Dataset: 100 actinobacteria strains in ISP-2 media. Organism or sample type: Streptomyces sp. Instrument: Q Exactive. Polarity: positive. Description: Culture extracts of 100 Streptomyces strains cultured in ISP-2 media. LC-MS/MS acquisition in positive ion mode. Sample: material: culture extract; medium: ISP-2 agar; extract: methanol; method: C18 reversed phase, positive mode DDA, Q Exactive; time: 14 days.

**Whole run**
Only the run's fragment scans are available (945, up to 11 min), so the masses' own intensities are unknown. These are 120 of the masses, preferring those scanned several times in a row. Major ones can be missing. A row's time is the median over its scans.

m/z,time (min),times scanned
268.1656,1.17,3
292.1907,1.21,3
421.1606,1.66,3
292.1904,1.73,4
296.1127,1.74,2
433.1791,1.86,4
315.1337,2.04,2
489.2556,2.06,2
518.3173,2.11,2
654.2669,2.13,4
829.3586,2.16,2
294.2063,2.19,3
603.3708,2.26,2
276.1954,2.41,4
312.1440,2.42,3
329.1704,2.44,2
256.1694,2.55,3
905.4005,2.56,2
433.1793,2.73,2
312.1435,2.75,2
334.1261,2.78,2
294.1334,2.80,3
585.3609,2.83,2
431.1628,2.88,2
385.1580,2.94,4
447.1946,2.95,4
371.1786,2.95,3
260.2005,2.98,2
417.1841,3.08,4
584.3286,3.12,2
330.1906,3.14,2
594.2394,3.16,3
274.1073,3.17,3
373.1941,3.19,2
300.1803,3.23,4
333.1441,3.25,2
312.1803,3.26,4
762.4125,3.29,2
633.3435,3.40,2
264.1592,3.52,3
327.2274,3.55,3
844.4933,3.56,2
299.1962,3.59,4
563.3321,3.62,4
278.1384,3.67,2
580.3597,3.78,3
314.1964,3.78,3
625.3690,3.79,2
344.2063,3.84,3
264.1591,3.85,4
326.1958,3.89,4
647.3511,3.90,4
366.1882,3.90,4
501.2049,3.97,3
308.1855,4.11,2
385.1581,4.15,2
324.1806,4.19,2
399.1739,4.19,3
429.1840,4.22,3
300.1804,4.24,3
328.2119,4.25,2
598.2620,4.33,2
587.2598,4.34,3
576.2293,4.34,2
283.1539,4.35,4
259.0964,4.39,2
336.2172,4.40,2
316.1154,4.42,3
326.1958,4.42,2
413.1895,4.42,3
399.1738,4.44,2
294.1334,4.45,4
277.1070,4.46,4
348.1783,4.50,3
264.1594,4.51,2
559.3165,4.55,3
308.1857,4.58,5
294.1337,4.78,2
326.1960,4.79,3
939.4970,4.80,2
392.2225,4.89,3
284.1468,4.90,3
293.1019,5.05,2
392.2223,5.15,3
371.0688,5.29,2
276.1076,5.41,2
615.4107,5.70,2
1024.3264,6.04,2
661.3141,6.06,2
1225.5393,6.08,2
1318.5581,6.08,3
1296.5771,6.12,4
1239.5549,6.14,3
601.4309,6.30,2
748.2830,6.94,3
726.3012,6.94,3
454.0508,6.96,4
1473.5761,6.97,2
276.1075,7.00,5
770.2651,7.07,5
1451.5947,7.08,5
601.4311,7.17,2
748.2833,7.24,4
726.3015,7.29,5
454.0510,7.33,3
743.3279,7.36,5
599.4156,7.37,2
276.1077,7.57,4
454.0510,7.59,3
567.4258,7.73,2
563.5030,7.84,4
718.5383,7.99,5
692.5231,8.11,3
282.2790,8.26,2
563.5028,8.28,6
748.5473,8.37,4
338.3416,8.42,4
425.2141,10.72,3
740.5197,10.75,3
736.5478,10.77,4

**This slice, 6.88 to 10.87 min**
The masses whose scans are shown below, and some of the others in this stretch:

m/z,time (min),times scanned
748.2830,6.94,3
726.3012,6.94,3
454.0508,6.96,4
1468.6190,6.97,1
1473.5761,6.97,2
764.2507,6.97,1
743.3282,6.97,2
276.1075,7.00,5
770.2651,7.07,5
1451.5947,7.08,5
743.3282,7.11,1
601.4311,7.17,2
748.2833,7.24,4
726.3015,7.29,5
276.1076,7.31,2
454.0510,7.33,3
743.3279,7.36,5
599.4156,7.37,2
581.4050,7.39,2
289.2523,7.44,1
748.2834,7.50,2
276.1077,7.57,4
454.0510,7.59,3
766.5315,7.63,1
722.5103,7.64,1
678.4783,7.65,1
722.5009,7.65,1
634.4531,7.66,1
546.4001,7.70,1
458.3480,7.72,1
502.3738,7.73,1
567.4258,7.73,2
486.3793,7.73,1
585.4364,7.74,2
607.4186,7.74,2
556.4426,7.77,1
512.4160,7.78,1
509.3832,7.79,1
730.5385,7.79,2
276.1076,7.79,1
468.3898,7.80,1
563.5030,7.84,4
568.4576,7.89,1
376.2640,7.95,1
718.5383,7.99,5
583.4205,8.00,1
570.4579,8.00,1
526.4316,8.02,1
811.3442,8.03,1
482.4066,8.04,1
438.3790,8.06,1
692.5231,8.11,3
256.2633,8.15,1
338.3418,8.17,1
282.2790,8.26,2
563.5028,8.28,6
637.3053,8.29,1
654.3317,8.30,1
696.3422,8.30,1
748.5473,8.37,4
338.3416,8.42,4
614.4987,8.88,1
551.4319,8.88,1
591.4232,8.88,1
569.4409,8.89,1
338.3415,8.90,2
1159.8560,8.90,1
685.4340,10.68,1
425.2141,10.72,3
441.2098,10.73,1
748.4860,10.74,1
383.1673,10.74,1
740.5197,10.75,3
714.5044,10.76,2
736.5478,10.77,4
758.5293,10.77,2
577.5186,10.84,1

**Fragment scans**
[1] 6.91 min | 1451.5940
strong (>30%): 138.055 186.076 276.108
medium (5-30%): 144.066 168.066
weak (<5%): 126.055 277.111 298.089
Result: Fragments with one fitting formula: 168.066 C8H10NO3+, 144.066 C6H10NO3+, 138.055 C7H8NO2+.

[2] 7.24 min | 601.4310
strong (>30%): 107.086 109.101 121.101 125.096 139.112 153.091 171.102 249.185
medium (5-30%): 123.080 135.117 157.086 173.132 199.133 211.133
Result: Candidate ion formulas, none certain: C33H61O9+ 0.77. The first would be C33H60O9 as [M+H]+. If C33H61O9+: peaks explained: 249.185 C16H25O2+, 211.133 C12H19O3+, 199.133 C11H19O3+, 173.132 C13H17+, 171.102 C9H15O3+, 157.086 C8H13O3+, 153.091 C9H13O2+, 139.112 C9H15O+, 135.117 C10H15+, 125.096 C8H13O+, 123.080 C8H11O+, 121.101 C9H13+, 109.101 C8H13+, 107.086 C8H11+.

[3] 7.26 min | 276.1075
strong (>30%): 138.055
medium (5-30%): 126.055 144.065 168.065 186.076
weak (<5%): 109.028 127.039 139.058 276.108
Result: Composition C11H18NO7+; not identified further. Likely class: Organooxygen compounds.
Annotated peaks:
  276.108 C11H18NO7+ precursor
  186.076 C8H12NO4+
  168.065 C8H10NO3+
  144.065 C6H10NO3+
  138.055 C7H8NO2+
  126.055 C6H8NO2+

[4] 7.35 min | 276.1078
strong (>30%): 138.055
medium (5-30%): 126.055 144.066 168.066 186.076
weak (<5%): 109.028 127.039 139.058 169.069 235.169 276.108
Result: Composition C11H18NO7+; not identified further. Likely class: Organooxygen compounds.
Annotated peaks:
  276.108 C11H18NO7+ precursor
  186.076 C8H12NO4+
  168.066 C8H10NO3+
  144.066 C6H10NO3+
  138.055 C7H8NO2+
  126.055 C6H8NO2+

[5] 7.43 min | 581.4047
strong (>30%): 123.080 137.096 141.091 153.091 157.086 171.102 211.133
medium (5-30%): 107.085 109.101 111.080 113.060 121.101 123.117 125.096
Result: Ion formula probably C33H57O8+.
Annotated peaks:
  211.133 C12H19O3+
  171.102 C9H15O3+
  157.086 C8H13O3+
  153.091 C9H13O2+
  141.091 C8H13O2+
  137.096 C9H13O+
  125.096 C8H13O+
  123.117 C9H15+
  123.080 C8H11O+
  121.101 C9H13+
  113.060 C6H9O2+
  111.080 C7H11O+
  109.101 C8H13+
  107.085 C8H11+

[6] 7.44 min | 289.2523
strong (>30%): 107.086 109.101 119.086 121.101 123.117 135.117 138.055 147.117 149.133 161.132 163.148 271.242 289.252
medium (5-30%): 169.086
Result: Composition C20H33O+; not identified further.
Annotated peaks:
  289.252 C20H33O+ precursor
  271.242 C20H31+
  163.148 C12H19+
  161.132 C12H17+
  149.133 C11H17+
  147.117 C11H15+
  135.117 C10H15+
  123.117 C9H15+
  121.101 C9H13+
  119.086 C9H11+
  109.101 C8H13+
  107.086 C8H11+

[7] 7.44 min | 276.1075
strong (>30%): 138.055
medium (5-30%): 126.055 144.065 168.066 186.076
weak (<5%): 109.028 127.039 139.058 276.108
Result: Composition C11H18NO7+; not identified further.
Annotated peaks:
  276.108 C11H18NO7+ precursor
  186.076 C8H12NO4+
  168.066 C8H10NO3+
  144.065 C6H10NO3+
  138.055 C7H8NO2+
  126.055 C6H8NO2+

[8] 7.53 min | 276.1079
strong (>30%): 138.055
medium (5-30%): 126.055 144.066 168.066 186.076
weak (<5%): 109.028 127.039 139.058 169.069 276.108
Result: Composition C11H18NO7+; not identified further.
Annotated peaks:
  276.108 C11H18NO7+ precursor
  186.076 C8H12NO4+
  168.066 C8H10NO3+
  144.066 C6H10NO3+
  138.055 C7H8NO2+
  126.055 C6H8NO2+

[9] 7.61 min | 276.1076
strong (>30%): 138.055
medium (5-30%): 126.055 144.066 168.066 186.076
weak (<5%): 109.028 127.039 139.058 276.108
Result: Composition C11H18NO7+; not identified further.
Annotated peaks:
  276.108 C11H18NO7+ precursor
  186.076 C8H12NO4+
  168.066 C8H10NO3+
  144.066 C6H10NO3+
  138.055 C7H8NO2+
  126.055 C6H8NO2+

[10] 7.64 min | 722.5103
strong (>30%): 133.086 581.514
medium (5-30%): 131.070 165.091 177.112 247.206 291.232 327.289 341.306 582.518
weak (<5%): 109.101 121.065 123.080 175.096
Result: Candidate ion formulas, none certain: C41H73NO7P+ 0.70. The first would be C41H72NO7P as [M+H]+. If C41H73NO7P+: fragment formulas: 341.306 C21H41O3+, 327.289 C20H39O3+, 291.232 C19H31O2+, 247.206 C17H27O+, 175.096 C8H15O4+, 165.091 C10H13O2+, 131.070 C6H11O3+, 121.065 C8H9O+, 109.101 C8H13+.

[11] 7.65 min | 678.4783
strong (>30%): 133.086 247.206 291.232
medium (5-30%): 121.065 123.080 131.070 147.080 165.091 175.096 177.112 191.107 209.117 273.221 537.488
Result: Composition C35H68NO11+; not identified further. Likely class: Phenol ethers.
Annotated peaks:
  537.488 C34H65O4+
  291.232 C19H31O2+
  273.221 C19H29O+
  247.206 C17H27O+
  209.117 C12H17O3+
  191.107 C12H15O2+
  177.112 C8H17O4+
  175.096 C8H15O4+
  165.091 C10H13O2+
  147.080 C10H11O+
  133.086 C6H13O3+
  131.070 C6H11O3+
  123.080 C8H11O+
  121.065 C8H9O+

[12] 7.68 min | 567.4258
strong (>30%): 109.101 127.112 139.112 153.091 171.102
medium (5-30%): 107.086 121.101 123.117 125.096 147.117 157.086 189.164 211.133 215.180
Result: Candidate ion formulas, none certain: C33H59O7+ 0.85. The first would be C33H58O7 as [M+H]+. If C33H59O7+: fragments: 215.180 C16H23+, 211.133 C12H19O3+, 189.164 C14H21+, 171.102 C9H15O3+, 157.086 C8H13O3+, 153.091 C9H13O2+, 147.117 C11H15+, 139.112 C9H15O+, 127.112 C8H15O+, 125.096 C8H13O+, 123.117 C9H15+, 121.101 C9H13+, 109.101 C8H13+, 107.086 C8H11+.

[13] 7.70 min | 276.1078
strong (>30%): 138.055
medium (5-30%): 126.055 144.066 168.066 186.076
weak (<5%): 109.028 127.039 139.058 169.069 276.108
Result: Composition C11H18NO7+; not identified further. Likely class: Organooxygen compounds.
Annotated peaks:
  276.108 C11H18NO7+ precursor
  186.076 C8H12NO4+
  168.066 C8H10NO3+
  144.066 C6H10NO3+
  138.055 C7H8NO2+
  126.055 C6H8NO2+

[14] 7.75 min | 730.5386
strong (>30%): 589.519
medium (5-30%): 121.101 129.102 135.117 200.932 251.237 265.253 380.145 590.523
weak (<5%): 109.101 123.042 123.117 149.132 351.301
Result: Fragments are those of a phosphatidylethanolamine. Mass fits PE 35:2, C40H76NO8P, as [M+H]+. Sum composition; the individual chains are not resolved.
Annotated peaks:
  589.519 C38H69O4+
  265.253 C18H33O+
  251.237 C17H31O+
  135.117 C10H15+
  121.101 C9H13+

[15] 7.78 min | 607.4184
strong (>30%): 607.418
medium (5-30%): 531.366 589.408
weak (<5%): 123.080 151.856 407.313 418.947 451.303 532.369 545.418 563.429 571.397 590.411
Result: Precursor loses H2O to 589.408, CO2 to 563.429. Candidate ion formulas, none certain: C30H59N2O10+ 0.15.

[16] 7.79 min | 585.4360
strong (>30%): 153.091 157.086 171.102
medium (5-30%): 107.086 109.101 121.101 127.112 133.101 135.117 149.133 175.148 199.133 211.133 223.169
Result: Candidate ion formulas, none certain: C33H61O8+ 0.79. The first would be C33H60O8 as [M+H]+. If C33H61O8+: assigned product ions: 223.169 C14H23O2+, 211.133 C12H19O3+, 199.133 C11H19O3+, 175.148 C13H19+, 171.102 C9H15O3+, 157.086 C8H13O3+, 153.091 C9H13O2+, 149.133 C11H17+, 135.117 C10H15+, 133.101 C10H13+, 127.112 C8H15O+, 121.101 C9H13+, 109.101 C8H13+, 107.086 C8H11+.

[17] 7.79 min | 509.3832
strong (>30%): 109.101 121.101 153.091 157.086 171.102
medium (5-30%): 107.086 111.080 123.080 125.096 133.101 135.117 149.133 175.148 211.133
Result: Composition C30H53O6+; not identified further.
Annotated peaks:
  211.133 C12H19O3+
  175.148 C13H19+
  171.102 C9H15O3+
  157.086 C8H13O3+
  153.091 C9H13O2+
  149.133 C11H17+
  135.117 C10H15+
  133.101 C10H13+
  125.096 C8H13O+
  123.080 C8H11O+
  121.101 C9H13+
  111.080 C7H11O+
  109.101 C8H13+
  107.086 C8H11+

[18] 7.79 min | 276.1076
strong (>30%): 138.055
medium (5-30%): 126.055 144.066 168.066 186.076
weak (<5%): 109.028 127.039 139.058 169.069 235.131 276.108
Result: Composition C11H18NO7+; not identified further.
Annotated peaks:
  276.108 C11H18NO7+ precursor
  186.076 C8H12NO4+
  168.066 C8H10NO3+
  144.066 C6H10NO3+
  138.055 C7H8NO2+
  126.055 C6H8NO2+

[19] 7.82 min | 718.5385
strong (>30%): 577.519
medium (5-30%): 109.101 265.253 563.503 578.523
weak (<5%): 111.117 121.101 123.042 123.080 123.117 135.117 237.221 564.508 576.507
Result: Fragments are those of a phosphatidylethanolamine. Mass fits PE 34:1, C39H76NO8P, as [M+H]+. Only the total of carbons and double bonds is known.
Annotated peaks:
  577.519 C37H69O4+
  563.503 C36H67O4+
  265.253 C18H33O+
  123.117 C9H15+
  109.101 C8H13+

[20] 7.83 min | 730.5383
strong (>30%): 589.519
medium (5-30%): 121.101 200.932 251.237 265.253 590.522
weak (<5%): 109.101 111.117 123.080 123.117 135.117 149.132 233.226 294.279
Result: phosphatidylethanolamine; PE 35:2; C40H76NO8P; [M+H]+.
Annotated peaks:
  589.519 C38H69O4+
  265.253 C18H33O+
  251.237 C17H31O+
  135.117 C10H15+
  121.101 C9H13+
  109.101 C8H13+

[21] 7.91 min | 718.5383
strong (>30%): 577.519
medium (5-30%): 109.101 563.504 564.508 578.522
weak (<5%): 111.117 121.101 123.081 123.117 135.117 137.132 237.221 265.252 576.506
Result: [M+H]+ of PE 34:1, C39H76NO8P (rule-based lipid annotation).
Annotated peaks:
  577.519 C37H69O4+
  563.504 C36H67O4+
  265.252 C18H33O+
  109.101 C8H13+

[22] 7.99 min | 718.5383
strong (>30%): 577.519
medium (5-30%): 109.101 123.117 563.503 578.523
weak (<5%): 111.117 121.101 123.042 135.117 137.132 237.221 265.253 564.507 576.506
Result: Level 3: PE 34:1 | C39H76NO8P | [M+H]+. Only the total of carbons and double bonds is known.
Annotated peaks:
  577.519 C37H69O4+
  563.503 C36H67O4+
  265.253 C18H33O+
  123.117 C9H15+
  109.101 C8H13+

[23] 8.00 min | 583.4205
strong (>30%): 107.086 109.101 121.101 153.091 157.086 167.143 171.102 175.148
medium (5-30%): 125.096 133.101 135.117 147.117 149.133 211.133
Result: Candidate ion formulas, none certain: C33H59O8+ 0.79. The first would be C33H58O8 as [M+H]+. If C33H59O8+: assigned ions: 211.133 C12H19O3+, 175.148 C13H19+, 171.102 C9H15O3+, 167.143 C11H19O+, 157.086 C8H13O3+, 153.091 C9H13O2+, 149.133 C11H17+, 147.117 C11H15+, 135.117 C10H15+, 133.101 C10H13+, 125.096 C8H13O+, 121.101 C9H13+, 109.101 C8H13+, 107.086 C8H11+.

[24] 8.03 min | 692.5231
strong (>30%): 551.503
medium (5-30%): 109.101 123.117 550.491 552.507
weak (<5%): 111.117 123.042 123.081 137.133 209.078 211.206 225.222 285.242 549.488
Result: PE 32:0, C37H74NO8P, [M+H]+; phosphatidylethanolamine by its class-specific fragments. Only the total of carbons and double bonds is known.
Annotated peaks:
  551.503 C35H67O4+
  123.117 C9H15+
  111.117 C8H15+
  109.101 C8H13+

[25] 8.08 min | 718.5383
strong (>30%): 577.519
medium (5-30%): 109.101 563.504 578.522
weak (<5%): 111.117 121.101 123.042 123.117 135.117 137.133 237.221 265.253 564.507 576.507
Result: phosphatidylethanolamine; PE 34:1; C39H76NO8P; [M+H]+.
Annotated peaks:
  577.519 C37H69O4+
  563.504 C36H67O4+
  109.101 C8H13+

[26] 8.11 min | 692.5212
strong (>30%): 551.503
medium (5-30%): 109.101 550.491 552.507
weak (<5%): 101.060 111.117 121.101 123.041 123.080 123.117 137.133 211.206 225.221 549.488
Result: Lipid: PE 32:0 (C37H74NO8P, [M+H]+). Sum composition; the individual chains are not resolved.
Annotated peaks:
  551.503 C35H67O4+
  123.117 C9H15+
  111.117 C8H15+
  109.101 C8H13+

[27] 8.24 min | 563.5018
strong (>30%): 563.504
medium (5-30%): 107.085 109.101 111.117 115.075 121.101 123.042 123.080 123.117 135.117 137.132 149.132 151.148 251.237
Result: Fragments with one fitting formula: 151.148 C11H19+, 149.132 C11H17+, 137.132 C10H17+, 135.117 C10H15+, 123.117 C9H15+, 123.080 C8H11O+, 121.101 C9H13+, 111.117 C8H15+, 109.101 C8H13+, 107.085 C8H11+. Candidate ion formulas, none certain: C36H67O4+ 0.42.

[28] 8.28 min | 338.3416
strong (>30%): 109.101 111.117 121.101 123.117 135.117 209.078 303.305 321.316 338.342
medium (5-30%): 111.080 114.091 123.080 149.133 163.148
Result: Level 3: C22H43NO | [M+H]+ | FA 22:1 amide or isomer.
Annotated peaks:
  338.342 C22H44NO+ precursor
  321.316 C22H41O+
  303.305 C22H39+
  163.148 C12H19+
  149.133 C11H17+
  135.117 C10H15+
  123.117 C9H15+
  121.101 C9H13+
  114.091 C6H12NO+
  111.117 C8H15+
  109.101 C8H13+

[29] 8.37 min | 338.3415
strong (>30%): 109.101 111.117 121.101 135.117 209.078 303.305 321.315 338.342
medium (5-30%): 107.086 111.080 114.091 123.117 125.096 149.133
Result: Tentative: FA 22:1 amide (C22H43NO, [M+H]+). The chain is known only by its carbons and double bonds.
Annotated peaks:
  338.342 C22H44NO+ precursor
  321.315 C22H41O+
  303.305 C22H39+
  149.133 C11H17+
  135.117 C10H15+
  125.096 C8H13O+
  123.117 C9H15+
  121.101 C9H13+
  114.091 C6H12NO+
  111.117 C8H15+
  109.101 C8H13+
  107.086 C8H11+

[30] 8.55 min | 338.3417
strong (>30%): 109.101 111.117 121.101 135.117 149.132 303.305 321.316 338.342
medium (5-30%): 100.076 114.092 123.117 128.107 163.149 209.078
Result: Level 3: C22H43NO | [M+H]+ | FA 22:1 amide or isomer.
Annotated peaks:
  338.342 C22H44NO+ precursor
  321.316 C22H41O+
  303.305 C22H39+
  163.149 C12H19+
  149.132 C11H17+
  135.117 C10H15+
  128.107 C7H14NO+
  123.117 C9H15+
  121.101 C9H13+
  114.092 C6H12NO+
  111.117 C8H15+
  109.101 C8H13+

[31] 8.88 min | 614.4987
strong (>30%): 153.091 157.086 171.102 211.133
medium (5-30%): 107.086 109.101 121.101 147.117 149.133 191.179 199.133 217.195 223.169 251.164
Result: C35H68NO7+; most likely C35H64O7 as [M+NH4]+. No structure assigned.
Annotated peaks:
  251.164 C15H23O3+
  223.169 C14H23O2+
  217.195 C16H25+
  211.133 C12H19O3+
  199.133 C11H19O3+
  191.179 C14H23+
  171.102 C9H15O3+
  157.086 C8H13O3+
  153.091 C9H13O2+
  149.133 C11H17+
  147.117 C11H15+
  121.101 C9H13+
  109.101 C8H13+
  107.086 C8H11+

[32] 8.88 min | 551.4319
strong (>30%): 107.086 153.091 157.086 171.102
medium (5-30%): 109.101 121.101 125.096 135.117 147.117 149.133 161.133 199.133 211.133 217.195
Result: Composition C33H59O6+; not identified further.
Annotated peaks:
  217.195 C16H25+
  211.133 C12H19O3+
  199.133 C11H19O3+
  171.102 C9H15O3+
  161.133 C12H17+
  157.086 C8H13O3+
  153.091 C9H13O2+
  149.133 C11H17+
  147.117 C11H15+
  135.117 C10H15+
  125.096 C8H13O+
  121.101 C9H13+
  109.101 C8H13+
  107.086 C8H11+

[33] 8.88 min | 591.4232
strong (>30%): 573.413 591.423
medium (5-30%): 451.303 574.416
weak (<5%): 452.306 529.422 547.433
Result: C33H60NaO7+; most likely C33H60O7 as [M+Na]+. No structure assigned. Likely class: Prenol lipids.
Structure candidates for C33H60O7 [M+Na]+, most likely first:
  CCCC(C)C=C(C)C(O)C(C)C=CCCC(O)C(C)C(O)C(C)C(O)C(C)C1OC(C(C)C(=O)O)CCC1C 48%
  CCCCCCCCCCCCC(O)C1CCC(C(O)CCC(O)CCCCCC2CC(CC(C)=O)C(=O)O2)O1 11%
  CCCC(O)C=C(C)C(C)C(C)C=CCCC(O)C(C)C(O)C(C)C(O)C(C)C1OC(C(C)C(=O)O)CCC1C 6%
  CCCCC=C(C)C(O)C(C)C=C(C)CCC(O)C(C)C(O)C(C)C(O)C(C)C1OC(C(C)C(=O)O)CCC1C 4%
  CCCCCCCCCCCCC(O)C1CCC(C(O)CCC(O)CCCCCC(O)CC2=CC(C)OC2=O)O1 3%
  none of these 28%
Annotated peaks:
  591.423 C33H60NaO7+ precursor
  573.413 C33H58NaO6+
  547.433 C32H60NaO5+
  529.422 C32H58NaO4+

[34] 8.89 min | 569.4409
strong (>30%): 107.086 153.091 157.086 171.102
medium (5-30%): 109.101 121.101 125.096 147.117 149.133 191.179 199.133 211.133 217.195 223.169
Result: Appears at about the same time as scan 33, and the two masses fit one molecule, C33H60O7, as [M+Na]+ there and [M+H]+ here. [M+H]+ of C33H60O7; a weak lead is CCCC(C)C=C(C)C(O)C(C)C=CCCC(O)C(C)C(O)C(C)C(O)C(C)C1OC(C(C)C(=O)O)CCC1C or something close to it.
Structure candidates for C33H60O7 [M+H]+, most likely first:
  CCCC(C)C=C(C)C(O)C(C)C=CCCC(O)C(C)C(O)C(C)C(O)C(C)C1OC(C(C)C(=O)O)CCC1C 27%
  CCCCC=C(C)C(O)C(C)C=C(C)CCC(O)C(C)C(O)C(C)C(O)C(C)C1OC(C(C)C(=O)O)CCC1C 19%
  CCCC(O)C=C(C)C(C)C(C)C=CCCC(O)C(C)C(O)C(C)C(O)C(C)C1OC(C(C)C(=O)O)CCC1C 4%
  none of these 50%
Annotated peaks:
  223.169 C14H23O2+
  217.195 C16H25+
  211.133 C12H19O3+
  199.133 C11H19O3+
  191.179 C14H23+
  171.102 C9H15O3+
  157.086 C8H13O3+
  153.091 C9H13O2+
  149.133 C11H17+
  147.117 C11H15+
  125.096 C8H13O+
  121.101 C9H13+
  109.101 C8H13+
  107.086 C8H11+

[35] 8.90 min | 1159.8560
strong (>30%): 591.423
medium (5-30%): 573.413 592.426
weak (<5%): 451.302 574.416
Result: Elutes with scan 34, and together they fit one molecule, C33H60O7, as [M+H]+ there and [2M+Na]+ here. That would make the ion C66H120NaO14+.

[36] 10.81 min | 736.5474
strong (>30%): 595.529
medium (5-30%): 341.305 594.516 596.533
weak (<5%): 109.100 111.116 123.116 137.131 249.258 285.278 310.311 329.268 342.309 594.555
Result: Composition C39H79NO9P+; not identified further. Likely class: Glycerophospholipids.
Annotated peaks:
  595.529 C37H71O5+
  341.305 C21H41O3+
  329.268 C19H37O4+

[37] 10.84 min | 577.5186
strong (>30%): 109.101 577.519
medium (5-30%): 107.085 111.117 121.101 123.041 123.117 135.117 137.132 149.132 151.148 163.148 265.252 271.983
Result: Ion formula probably C37H69O4+.
Annotated peaks:
  577.519 C37H69O4+ precursor
  265.252 C18H33O+
  163.148 C12H19+
  151.148 C11H19+
  149.132 C11H17+
  137.132 C10H17+
  135.117 C10H15+
  123.117 C9H15+
  121.101 C9H13+
  111.117 C8H15+
  109.101 C8H13+
  107.085 C8H11+

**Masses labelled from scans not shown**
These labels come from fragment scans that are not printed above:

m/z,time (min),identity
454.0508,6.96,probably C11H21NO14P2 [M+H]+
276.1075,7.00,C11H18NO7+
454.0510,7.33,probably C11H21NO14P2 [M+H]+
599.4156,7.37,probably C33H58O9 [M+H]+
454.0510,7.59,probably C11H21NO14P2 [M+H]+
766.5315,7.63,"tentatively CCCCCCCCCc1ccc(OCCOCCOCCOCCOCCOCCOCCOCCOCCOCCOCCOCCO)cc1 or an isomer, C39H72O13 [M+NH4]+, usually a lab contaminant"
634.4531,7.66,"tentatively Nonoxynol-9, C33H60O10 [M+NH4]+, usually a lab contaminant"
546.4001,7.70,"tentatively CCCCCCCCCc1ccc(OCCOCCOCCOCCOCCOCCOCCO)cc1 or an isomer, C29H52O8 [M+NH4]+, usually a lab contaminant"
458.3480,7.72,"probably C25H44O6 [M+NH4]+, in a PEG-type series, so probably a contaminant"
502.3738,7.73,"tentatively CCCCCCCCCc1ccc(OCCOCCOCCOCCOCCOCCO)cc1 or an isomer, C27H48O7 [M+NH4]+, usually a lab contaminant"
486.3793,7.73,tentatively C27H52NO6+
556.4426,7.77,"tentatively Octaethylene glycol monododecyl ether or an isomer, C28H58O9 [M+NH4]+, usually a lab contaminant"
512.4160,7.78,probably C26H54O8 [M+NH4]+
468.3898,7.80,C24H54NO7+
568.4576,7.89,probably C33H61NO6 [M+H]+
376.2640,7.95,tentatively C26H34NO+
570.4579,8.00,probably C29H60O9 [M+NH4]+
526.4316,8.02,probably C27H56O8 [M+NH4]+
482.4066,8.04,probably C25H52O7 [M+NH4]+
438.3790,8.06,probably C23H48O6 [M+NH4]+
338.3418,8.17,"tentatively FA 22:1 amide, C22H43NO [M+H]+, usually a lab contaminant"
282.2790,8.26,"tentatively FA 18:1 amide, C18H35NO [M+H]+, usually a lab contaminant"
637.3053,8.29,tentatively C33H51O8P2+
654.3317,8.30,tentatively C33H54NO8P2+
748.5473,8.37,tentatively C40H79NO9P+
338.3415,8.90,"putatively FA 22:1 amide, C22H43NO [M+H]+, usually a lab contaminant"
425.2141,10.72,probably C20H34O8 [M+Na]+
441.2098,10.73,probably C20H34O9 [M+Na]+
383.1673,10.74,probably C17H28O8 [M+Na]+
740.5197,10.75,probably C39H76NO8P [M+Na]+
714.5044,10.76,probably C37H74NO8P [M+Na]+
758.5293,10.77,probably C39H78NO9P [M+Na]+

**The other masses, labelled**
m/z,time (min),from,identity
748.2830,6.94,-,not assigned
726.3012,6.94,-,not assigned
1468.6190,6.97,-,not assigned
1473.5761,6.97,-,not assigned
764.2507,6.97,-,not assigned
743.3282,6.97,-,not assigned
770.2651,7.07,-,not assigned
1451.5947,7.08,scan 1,not assigned
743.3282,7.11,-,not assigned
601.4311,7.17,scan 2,not assigned
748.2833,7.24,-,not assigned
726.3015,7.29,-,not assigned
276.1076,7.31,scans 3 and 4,C11H18NO7+
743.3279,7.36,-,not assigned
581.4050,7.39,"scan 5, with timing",probably [M+H-H2O]+ of the molecule that gives 599.4156 (C33H58O9)
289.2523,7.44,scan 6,C20H33O+
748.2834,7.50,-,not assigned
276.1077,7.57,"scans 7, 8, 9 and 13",C11H18NO7+
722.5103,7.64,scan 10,not assigned
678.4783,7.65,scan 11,"C35H68NO11+, in a PEG-type series, so probably a contaminant"
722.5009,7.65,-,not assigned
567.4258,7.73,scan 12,not assigned
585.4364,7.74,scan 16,not assigned
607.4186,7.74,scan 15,not assigned
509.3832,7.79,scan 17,C30H53O6+
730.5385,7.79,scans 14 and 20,"PE 35:2, C40H76NO8P [M+H]+"
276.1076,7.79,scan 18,C11H18NO7+
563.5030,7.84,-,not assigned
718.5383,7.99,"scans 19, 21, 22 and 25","PE 34:1, C39H76NO8P [M+H]+"
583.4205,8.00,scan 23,not assigned
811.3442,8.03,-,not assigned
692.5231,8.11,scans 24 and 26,"PE 32:0, C37H74NO8P [M+H]+"
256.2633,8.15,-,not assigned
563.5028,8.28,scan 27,not assigned
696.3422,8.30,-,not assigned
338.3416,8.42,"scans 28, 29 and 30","tentatively FA 22:1 amide or an isomer, C22H43NO [M+H]+, usually a lab contaminant"
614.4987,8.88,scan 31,probably C35H64O7 [M+NH4]+
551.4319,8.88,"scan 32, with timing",probably [M+H-H2O]+ of the molecule that gives 569.4409 (C33H60O7)
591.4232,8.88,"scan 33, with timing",probably [M+Na]+ of the molecule that gives 569.4409 (C33H60O7)
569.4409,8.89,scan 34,"tentatively CCCC(C)C=C(C)C(O)C(C)C=CCCC(O)C(C)C(O)C(C)C(O)C(C)C1OC(C(C)C(=O)O)CCC1C or an isomer, C33H60O7 [M+H]+"
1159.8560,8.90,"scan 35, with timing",probably [2M+Na]+ of the molecule that gives 569.4409 (C33H60O7)
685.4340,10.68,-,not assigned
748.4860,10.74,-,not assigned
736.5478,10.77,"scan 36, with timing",probably [M+H]+ of the molecule that gives 758.5293 (C39H78NO9P)
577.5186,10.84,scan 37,tentatively C37H69O4+

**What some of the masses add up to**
- At 7.37 min, 2 masses probably come from one molecule, C33H58O9: 599.4156 [M+H]+ and 581.4050 [M+H-H2O]+.
- At 8.89 min, 4 masses probably come from one molecule, tentatively CCCC(C)C=C(C)C(O)C(C)C=CCCC(O)C(C)C(O)C(C)C(O)C(C)C1OC(C(C)C(=O)O)CCC1C or an isomer (C33H60O7): 569.4409 [M+H]+, 591.4232 [M+Na]+, 551.4319 [M+H-H2O]+ and 1159.8560 [2M+Na]+.
- At 10.77 min, 2 masses probably come from one molecule, C39H78NO9P: 758.5293 [M+Na]+ and 736.5478 [M+H]+.